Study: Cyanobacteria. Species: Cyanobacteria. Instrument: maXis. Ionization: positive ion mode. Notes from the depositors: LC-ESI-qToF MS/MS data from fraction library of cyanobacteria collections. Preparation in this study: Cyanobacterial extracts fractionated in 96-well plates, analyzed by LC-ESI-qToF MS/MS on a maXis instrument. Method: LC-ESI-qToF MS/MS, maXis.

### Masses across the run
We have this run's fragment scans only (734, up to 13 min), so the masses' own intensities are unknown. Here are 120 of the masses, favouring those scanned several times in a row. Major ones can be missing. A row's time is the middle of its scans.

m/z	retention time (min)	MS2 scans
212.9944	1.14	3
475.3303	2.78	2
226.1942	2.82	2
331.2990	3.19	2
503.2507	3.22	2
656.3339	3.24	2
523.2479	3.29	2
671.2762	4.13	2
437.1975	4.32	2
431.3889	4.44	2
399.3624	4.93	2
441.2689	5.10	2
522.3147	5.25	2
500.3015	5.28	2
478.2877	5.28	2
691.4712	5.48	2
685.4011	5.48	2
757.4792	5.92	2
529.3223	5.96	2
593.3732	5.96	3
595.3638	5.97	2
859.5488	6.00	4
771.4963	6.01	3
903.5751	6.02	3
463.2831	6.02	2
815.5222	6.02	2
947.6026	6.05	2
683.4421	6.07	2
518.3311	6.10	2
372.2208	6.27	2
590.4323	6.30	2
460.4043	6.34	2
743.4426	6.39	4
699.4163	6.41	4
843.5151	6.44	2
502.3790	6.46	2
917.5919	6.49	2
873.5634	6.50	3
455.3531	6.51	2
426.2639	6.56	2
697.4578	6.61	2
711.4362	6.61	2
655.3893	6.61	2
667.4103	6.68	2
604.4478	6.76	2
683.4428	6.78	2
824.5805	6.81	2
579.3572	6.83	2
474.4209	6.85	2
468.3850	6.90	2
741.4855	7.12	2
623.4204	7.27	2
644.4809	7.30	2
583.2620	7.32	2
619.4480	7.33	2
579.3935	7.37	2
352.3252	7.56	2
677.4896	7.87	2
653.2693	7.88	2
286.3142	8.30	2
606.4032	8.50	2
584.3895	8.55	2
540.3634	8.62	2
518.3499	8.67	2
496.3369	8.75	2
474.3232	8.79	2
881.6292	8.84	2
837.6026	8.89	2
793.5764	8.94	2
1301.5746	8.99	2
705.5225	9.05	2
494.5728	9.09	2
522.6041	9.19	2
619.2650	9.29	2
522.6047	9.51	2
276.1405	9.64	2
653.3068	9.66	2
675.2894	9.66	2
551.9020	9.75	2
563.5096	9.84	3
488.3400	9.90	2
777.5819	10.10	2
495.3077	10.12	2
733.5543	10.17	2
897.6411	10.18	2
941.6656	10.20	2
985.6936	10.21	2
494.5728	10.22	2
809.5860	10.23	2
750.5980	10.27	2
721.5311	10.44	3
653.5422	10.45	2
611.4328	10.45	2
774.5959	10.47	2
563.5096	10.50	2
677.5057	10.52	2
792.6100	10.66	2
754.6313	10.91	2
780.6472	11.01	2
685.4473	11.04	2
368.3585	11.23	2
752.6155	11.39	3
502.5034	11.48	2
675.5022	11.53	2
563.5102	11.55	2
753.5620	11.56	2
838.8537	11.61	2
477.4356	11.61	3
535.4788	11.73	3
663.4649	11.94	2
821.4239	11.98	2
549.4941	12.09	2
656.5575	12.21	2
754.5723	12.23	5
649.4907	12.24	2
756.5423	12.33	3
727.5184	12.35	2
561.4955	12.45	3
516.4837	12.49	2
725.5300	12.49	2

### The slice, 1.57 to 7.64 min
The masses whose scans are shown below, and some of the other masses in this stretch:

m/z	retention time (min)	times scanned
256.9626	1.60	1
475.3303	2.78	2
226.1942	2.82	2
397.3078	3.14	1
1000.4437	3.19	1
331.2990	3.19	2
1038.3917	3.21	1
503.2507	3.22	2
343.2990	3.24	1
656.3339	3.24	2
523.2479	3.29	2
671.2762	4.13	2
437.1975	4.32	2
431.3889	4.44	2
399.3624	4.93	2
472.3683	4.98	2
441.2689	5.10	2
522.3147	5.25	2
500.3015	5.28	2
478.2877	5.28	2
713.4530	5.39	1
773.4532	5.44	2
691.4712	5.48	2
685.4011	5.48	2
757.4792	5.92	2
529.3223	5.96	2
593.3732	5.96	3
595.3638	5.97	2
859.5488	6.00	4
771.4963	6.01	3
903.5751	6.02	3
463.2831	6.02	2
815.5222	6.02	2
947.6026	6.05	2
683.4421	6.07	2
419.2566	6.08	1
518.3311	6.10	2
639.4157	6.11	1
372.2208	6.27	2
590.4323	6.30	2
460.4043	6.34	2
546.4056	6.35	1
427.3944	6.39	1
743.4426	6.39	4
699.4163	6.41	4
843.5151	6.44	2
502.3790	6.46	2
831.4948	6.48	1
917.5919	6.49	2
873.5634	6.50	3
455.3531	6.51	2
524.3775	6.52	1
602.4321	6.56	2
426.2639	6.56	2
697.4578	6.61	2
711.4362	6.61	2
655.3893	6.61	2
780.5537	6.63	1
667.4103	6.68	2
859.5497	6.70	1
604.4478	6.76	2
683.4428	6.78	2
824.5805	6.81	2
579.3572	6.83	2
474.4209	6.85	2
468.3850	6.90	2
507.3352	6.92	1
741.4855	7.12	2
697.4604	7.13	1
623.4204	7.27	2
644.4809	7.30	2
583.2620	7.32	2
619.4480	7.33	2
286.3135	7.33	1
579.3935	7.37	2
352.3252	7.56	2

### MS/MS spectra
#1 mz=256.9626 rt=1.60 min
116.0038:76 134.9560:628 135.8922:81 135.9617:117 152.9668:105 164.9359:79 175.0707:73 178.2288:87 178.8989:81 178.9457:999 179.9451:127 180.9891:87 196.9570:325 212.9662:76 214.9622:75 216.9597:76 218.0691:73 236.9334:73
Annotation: Reads as inorganic or metal-containing ion. A better scan would help confirm this.

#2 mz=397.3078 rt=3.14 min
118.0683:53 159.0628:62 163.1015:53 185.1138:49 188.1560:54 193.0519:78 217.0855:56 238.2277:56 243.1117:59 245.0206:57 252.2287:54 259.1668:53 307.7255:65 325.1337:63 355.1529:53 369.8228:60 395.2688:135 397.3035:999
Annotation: Tentative composition C20H42N2NaO4+. This ion alone may not settle the call.

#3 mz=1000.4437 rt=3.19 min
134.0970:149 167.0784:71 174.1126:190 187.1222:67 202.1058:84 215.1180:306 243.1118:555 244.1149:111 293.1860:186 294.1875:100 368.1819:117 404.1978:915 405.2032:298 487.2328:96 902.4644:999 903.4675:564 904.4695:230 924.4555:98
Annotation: C47H66N7O15S+; most likely C47H65N7O15S as [M+H]+. No structure assigned.
Peak formulas, by exact mass:
  902.4644 C47H64N7O11+
  215.1180 C13H15N2O+
  187.1222 C12H15N2+
  174.1126 C8H16NO3+
  134.0970 C9H12N+

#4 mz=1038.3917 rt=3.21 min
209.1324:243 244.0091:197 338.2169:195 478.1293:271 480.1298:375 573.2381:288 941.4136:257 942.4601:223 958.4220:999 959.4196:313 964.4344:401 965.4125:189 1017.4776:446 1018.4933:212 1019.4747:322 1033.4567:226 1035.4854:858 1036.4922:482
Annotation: Elutes with scan 3, and together they fit one molecule, C47H65N7O15S, as [M+H]+ there and [M+K]+ here. So this ion is probably C47H65KN7O15S+.
Peak formulas, by exact mass:
  964.4344 C47H62N7O15+
  959.4196 C47H64KN6O13+

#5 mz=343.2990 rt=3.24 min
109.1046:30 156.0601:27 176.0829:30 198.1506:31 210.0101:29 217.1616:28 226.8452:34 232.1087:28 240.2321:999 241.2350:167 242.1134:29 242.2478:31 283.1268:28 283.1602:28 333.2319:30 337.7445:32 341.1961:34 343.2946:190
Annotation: Tentative composition C19H39N2O3+. A better scan would help confirm this.
Peak formulas, by exact mass:
  343.2946 C19H39N2O3+ precursor
  240.2321 C15H30NO+

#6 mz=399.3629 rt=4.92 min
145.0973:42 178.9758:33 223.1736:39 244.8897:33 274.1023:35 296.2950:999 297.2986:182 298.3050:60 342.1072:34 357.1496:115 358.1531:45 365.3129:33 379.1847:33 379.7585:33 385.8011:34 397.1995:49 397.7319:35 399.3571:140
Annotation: Likely pendecamaine, CCCCCCCCCCCCCCCC(=O)NCCC[N+](C)(C)CC(=O)[O-] or a close isomer (C23H46N2O3, [M+H]+). A better scan would help confirm this.
Peak formulas, by exact mass:
  399.3571 C23H47N2O3+ precursor
  296.2950 C19H38NO+
  145.0973 C6H13N2O2+

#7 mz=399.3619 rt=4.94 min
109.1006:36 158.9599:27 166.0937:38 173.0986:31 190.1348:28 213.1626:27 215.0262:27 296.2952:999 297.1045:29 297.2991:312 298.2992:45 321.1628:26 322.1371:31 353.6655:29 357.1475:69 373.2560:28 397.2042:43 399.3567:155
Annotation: Likely pendecamaine, CCCCCCCCCCCCCCCC(=O)NCCC[N+](C)(C)CC(=O)[O-] or a close isomer (C23H46N2O3, [M+H]+).
Peak formulas, by exact mass:
  399.3567 C23H47N2O3+ precursor
  296.2952 C19H38NO+

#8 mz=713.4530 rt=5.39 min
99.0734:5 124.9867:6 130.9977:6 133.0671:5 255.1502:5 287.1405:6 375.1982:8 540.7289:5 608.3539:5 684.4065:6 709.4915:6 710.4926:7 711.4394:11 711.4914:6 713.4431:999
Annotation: Tentative composition C36H66NaO12+. This ion alone may not settle the call.

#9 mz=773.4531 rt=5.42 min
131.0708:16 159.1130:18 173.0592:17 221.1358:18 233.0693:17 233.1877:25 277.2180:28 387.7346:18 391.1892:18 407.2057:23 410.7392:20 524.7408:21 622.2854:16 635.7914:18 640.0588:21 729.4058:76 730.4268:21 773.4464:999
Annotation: Tentative composition C41H66NaO12+. A better scan would help confirm this.

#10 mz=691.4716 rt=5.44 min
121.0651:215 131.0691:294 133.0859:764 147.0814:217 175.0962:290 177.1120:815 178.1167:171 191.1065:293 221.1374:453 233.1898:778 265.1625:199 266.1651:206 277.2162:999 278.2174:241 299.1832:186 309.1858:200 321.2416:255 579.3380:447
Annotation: Tentatively Octoxynol-11, CC(C)(C)CC(C)(C)c1ccc(OCCOCCOCCOCCOCCOCCOCCOCCOCCOCCOCCO)cc1 or a related isomer (C36H66O12, [M+H]+).
Peak formulas, by exact mass:
  579.3380 C28H51O12+
  321.2416 C20H33O3+
  309.1858 C21H25O2+
  299.1832 C16H27O5+
  277.2162 C18H29O2+
  265.1625 C12H25O6+
  233.1898 C16H25O+
  221.1374 C10H21O5+
  191.1065 C12H15O2+
  177.1120 C8H17O4+
  175.0962 C8H15O4+
  147.0814 C10H11O+
  133.0859 C6H13O3+
  131.0691 C6H11O3+
  121.0651 C8H9O+
Candidates for C36H66O12 [M+H]+, with the chance of each:
  Octoxynol-11, CC(C)(C)CC(C)(C)c1ccc(OCCOCCOCCOCCOCCOCCOCCOCCOCCOCCOCCO)cc1: 0.23
  CCCCCCCCc1ccc(OCCOCCOCCOCCOCCOCCOCCOCCOCCOCCOCCO)cc1: 0.11
  none of these: 0.66

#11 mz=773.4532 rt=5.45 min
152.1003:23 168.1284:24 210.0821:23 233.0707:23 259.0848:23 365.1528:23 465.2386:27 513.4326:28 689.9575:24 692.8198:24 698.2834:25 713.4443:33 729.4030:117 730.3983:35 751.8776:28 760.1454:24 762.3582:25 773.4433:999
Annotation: Tentative composition C41H66NaO12+. A better scan would help confirm this.

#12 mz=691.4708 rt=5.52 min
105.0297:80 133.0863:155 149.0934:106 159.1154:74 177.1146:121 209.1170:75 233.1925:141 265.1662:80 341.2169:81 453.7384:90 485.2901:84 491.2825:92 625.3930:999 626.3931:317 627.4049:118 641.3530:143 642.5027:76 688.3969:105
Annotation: C36H67O12+; most likely C36H66O12 as [M+H]+. No structure assigned. A better scan would help confirm this.
Peak formulas, by exact mass:
  627.4049 C34H59O10+
  625.3930 C34H57O10+
  491.2825 C24H43O10+
  485.2901 C22H45O11+
  341.2169 C15H33O8+
  265.1662 C12H25O6+
  233.1925 C16H25O+
  209.1170 C12H17O3+
  159.1154 C12H15+
  133.0863 C6H13O3+
Candidates for C36H66O12 [M+H]+, with the chance of each:
  Octoxynol-11, CC(C)(C)CC(C)(C)c1ccc(OCCOCCOCCOCCOCCOCCOCCOCCOCCOCCOCCO)cc1: 0.24
  CCCCCCCCc1ccc(OCCOCCOCCOCCOCCOCCOCCOCCOCCOCCOCCO)cc1: 0.08
  none of these: 0.68

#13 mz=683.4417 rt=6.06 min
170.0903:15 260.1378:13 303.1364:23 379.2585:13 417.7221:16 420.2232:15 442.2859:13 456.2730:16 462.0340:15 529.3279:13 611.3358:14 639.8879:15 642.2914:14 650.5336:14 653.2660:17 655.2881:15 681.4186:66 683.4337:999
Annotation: Tentative composition C35H64NaO11+. This ion alone may not settle the call.

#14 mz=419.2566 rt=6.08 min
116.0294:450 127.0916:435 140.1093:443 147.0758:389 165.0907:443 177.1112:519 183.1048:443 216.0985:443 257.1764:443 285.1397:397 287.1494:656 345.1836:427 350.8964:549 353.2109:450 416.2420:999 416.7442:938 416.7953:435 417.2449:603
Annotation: Tentative composition C26H36NaO3+. This ion alone may not settle the call.

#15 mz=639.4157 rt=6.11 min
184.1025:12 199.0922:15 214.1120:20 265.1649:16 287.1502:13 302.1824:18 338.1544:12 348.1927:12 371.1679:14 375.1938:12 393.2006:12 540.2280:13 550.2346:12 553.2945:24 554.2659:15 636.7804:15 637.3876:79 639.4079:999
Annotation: Tentative composition C33H60NaO10+. This ion alone may not settle the call.

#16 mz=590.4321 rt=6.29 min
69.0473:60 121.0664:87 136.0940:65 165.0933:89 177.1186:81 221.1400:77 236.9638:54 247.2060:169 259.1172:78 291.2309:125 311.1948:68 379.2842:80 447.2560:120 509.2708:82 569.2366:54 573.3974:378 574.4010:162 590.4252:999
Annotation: Tentative composition C31H60NO9+. A better scan would help confirm this.
Peak formulas, by exact mass:
  590.4252 C31H60NO9+ precursor
  573.3974 C31H57O9+
  447.2560 C22H39O9+
  291.2309 C19H31O2+
  259.1172 C12H19O6+
  247.2060 C17H27O+
  121.0664 C8H9O+

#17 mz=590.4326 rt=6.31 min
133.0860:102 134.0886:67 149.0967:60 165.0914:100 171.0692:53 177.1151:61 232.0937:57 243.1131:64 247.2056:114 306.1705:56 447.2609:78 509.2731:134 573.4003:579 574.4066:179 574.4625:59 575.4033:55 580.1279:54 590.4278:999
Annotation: [M+NH4]+ of C31H56O9; best candidate, uncertain: CCCCCCCCCc1ccc(OCCOCCOCCOCCOCCOCCOCCOCCO)cc1. A better scan would help confirm this.
Peak formulas, by exact mass:
  590.4278 C31H60NO9+ precursor
  573.4003 C31H57O9+
  447.2609 C22H39O9+
  306.1705 C17H24NO4+
  247.2056 C17H27O+
  165.0914 C10H13O2+
  149.0967 C10H13O+
Candidates for C31H56O9 [M+NH4]+, with the chance of each:
  CCCCCCCCCc1ccc(OCCOCCOCCOCCOCCOCCOCCOCCO)cc1: 0.53
  none of these: 0.47

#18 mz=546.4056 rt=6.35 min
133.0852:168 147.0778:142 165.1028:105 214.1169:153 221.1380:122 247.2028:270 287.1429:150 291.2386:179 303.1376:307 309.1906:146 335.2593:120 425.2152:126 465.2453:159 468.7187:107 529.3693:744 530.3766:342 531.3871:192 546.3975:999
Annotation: Tentative composition C29H56NO8+. A better scan would help confirm this.

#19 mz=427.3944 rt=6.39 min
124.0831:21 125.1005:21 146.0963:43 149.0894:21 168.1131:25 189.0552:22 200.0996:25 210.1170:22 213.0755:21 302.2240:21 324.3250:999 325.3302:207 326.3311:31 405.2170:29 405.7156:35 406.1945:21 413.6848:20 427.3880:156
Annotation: Tentative composition C25H51N2O3+. A better scan would help confirm this.
Peak formulas, by exact mass:
  427.3880 C25H51N2O3+ precursor
  324.3250 C21H42NO+
  146.0963 C10H12N+
Candidates for C25H50N2O3 [M+H]+, with the chance of each:
  carboxymethyl-dimethyl-[3-(octadecanoylamino)propyl]azanium, CCCCCCCCCCCCCCCCCC(=O)NCCC[N+](C)(C)CC(=O)[O-]: 0.42
  CC(C)CCCCCCCCCCCCCCC(=O)NCCC[N+](C)(C)CC(=O)[O-]: 0.03
  none of these: 0.55

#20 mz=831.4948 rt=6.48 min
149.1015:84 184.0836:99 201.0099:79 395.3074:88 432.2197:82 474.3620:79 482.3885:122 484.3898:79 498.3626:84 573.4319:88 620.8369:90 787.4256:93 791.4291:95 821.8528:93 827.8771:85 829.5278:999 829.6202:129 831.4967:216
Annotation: Tentative composition C48H72NaO10+. A better scan would help confirm this. Much of the strong signal is not assigned to this ion.

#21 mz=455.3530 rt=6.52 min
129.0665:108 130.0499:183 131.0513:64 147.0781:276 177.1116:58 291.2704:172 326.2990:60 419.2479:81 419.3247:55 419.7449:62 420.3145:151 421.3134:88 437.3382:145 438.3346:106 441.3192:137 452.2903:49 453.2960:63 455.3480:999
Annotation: Tentative composition C30H47O3+.

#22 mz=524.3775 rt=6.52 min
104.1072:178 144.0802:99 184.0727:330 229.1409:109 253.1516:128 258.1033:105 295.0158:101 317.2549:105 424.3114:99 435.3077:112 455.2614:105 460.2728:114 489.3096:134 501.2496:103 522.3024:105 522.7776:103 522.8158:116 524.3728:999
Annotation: Tentative composition C26H55NO7P+. A better scan would help confirm this.

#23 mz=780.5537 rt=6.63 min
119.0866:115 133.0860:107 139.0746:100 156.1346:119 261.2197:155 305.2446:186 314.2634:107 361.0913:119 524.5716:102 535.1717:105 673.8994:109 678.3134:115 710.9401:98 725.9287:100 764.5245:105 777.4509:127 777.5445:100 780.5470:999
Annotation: Tentative composition C44H79NO8P+.

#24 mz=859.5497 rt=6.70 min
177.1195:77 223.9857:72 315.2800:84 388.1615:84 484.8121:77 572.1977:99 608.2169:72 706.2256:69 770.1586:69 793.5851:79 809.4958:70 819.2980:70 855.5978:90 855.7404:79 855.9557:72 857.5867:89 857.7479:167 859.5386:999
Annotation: Tentative composition C43H76N6NaO10+. This ion alone may not settle the call.

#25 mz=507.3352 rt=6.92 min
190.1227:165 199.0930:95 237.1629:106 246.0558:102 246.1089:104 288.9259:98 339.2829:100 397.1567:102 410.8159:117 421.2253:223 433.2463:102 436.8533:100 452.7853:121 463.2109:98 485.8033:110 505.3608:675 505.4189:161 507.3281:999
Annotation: Tentative composition C27H48NaO7+. This ion alone may not settle the call. Much of the strong signal is not assigned to this ion.

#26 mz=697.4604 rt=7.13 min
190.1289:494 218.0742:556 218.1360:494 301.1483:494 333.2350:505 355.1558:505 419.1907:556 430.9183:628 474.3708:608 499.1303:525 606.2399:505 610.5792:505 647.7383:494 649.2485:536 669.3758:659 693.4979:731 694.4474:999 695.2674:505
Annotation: Tentative composition C40H64NaO8+. The selected precursor is its M+2 isotope peak.

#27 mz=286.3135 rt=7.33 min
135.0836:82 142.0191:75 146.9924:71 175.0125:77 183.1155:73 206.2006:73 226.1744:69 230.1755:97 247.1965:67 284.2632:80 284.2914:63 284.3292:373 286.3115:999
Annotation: Tentative composition C18H40NO+. A better scan would help confirm this.

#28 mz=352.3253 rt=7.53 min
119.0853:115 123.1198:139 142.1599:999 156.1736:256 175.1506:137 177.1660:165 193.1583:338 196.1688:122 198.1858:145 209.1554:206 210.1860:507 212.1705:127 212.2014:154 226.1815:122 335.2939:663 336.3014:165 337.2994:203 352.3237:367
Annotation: Tentative composition C22H42NO2+. A better scan would help confirm this.
Peak formulas, by exact mass:
  352.3237 C22H42NO2+ precursor
  335.2939 C22H39O2+
  226.1815 C13H24NO2+
  212.2014 C13H26NO+
  210.1860 C13H24NO+
  209.1554 C13H21O2+
  198.1858 C12H24NO+
  196.1688 C12H22NO+
  193.1583 C13H21O+
  156.1736 C10H22N+
  142.1599 C9H20N+
  119.0853 C9H11+

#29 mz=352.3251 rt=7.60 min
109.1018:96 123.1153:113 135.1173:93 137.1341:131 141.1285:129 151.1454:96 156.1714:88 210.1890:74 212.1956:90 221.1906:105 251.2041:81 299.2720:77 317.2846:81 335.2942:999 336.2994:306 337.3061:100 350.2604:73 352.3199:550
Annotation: Tentative composition C22H42NO2+. A better scan would help confirm this.
Peak formulas, by exact mass:
  352.3199 C22H42NO2+ precursor
  335.2942 C22H39O2+
  317.2846 C22H37O+
  299.2720 C22H35+
  221.1906 C15H25O+
  141.1285 C9H17O+
  137.1341 C10H17+
  135.1173 C10H15+
  123.1153 C9H15+
  109.1018 C8H13+

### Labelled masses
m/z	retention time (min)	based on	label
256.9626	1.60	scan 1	probably an inorganic or metal-containing ion
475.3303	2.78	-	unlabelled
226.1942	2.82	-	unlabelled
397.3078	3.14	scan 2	tentatively C20H42N2NaO4+
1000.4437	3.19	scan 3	probably C47H65N7O15S [M+H]+
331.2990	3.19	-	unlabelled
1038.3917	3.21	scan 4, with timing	probably [M+K]+ of the molecule that gives 1000.4437 (C47H65N7O15S)
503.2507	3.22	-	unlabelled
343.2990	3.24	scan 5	tentatively C19H39N2O3+
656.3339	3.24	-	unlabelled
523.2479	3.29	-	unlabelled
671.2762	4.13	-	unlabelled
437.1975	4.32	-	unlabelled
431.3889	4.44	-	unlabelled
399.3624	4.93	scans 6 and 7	likely pendecamaine or an isomer, C23H46N2O3 [M+H]+, usually a lab contaminant
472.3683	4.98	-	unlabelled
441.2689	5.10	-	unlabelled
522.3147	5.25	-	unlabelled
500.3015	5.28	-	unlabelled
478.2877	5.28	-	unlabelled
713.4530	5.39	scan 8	tentatively C36H66NaO12+
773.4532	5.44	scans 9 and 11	tentatively C41H66NaO12+, in a PEG-type series, so probably a contaminant
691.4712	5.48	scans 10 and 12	tentatively Octoxynol-11 or an isomer, C36H66O12 [M+H]+, usually a lab contaminant
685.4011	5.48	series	probably a PEG-type polymer or detergent, one of a series with steps of C2H4O
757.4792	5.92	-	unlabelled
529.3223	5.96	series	probably a PEG-type polymer or detergent, one of a series with steps of C2H4O
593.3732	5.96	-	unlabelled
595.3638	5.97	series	probably a PEG-type polymer or detergent, one of a series with steps of C2H4O
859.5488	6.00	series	probably a PEG-type polymer or detergent, one of a series with steps of C2H4O
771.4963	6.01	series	probably a PEG-type polymer or detergent, one of a series with steps of C2H4O
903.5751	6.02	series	probably a PEG-type polymer or detergent, one of a series with steps of C2H4O
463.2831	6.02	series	probably a PEG-type polymer or detergent, one of a series with steps of C2H4O
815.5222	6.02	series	probably a PEG-type polymer or detergent, one of a series with steps of C2H4O
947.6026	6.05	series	probably a PEG-type polymer or detergent, one of a series with steps of C2H4O
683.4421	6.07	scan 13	tentatively C35H64NaO11+, in a PEG-type series, so probably a contaminant
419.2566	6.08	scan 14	tentatively C26H36NaO3+, in a PEG-type series, so probably a contaminant
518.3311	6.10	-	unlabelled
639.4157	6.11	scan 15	tentatively C33H60NaO10+, in a PEG-type series, so probably a contaminant
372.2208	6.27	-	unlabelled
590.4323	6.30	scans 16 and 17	tentatively CCCCCCCCCc1ccc(OCCOCCOCCOCCOCCOCCOCCOCCO)cc1, C31H56O9 [M+NH4]+, usually a lab contaminant
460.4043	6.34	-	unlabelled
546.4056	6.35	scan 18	tentatively C29H56NO8+
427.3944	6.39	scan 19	tentatively C25H51N2O3+
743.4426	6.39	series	probably a PEG-type polymer or detergent, one of a series with steps of C2H4O
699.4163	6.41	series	probably a PEG-type polymer or detergent, one of a series with steps of C2H4O
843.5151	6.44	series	probably a PEG-type polymer or detergent, one of a series with steps of C2H4O
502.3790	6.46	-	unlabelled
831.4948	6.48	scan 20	tentatively C48H72NaO10+ (the spectrum may be mixed), in a PEG-type series, so probably a contaminant
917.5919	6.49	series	probably a PEG-type polymer or detergent, one of a series with steps of C2H4O
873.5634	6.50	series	probably a PEG-type polymer or detergent, one of a series with steps of C2H4O
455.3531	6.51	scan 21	tentatively C30H47O3+
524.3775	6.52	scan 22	tentatively C26H55NO7P+
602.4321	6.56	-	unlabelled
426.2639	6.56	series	probably a PEG-type polymer or detergent, one of a series with steps of C2H4O
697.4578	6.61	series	probably a PEG-type polymer or detergent, one of a series with steps of C2H4O
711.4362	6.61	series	probably a PEG-type polymer or detergent, one of a series with steps of C2H4O
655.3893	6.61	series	probably a PEG-type polymer or detergent, one of a series with steps of C2H4O
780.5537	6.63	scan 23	tentatively C44H79NO8P+
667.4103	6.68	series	probably a PEG-type polymer or detergent, one of a series with steps of C2H4O
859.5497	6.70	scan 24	tentatively C43H76N6NaO10+
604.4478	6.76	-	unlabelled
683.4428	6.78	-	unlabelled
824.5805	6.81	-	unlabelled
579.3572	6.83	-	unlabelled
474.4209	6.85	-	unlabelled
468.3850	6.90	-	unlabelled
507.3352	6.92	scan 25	tentatively C27H48NaO7+ (the spectrum may be mixed)
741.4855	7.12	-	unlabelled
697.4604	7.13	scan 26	perhaps an isotope peak of C40H64NaO8+
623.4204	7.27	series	probably a PEG-type polymer or detergent, one of a series with steps of C2H4O
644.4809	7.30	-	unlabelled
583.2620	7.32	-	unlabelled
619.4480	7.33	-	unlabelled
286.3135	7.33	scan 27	tentatively C18H40NO+
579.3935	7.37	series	probably a PEG-type polymer or detergent, one of a series with steps of C2H4O
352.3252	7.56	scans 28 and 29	tentatively C22H42NO2+

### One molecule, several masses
- At 3.19 min, 2 masses probably come from one molecule, C47H65N7O15S: 1000.4437 [M+H]+ and 1038.3917 [M+K]+.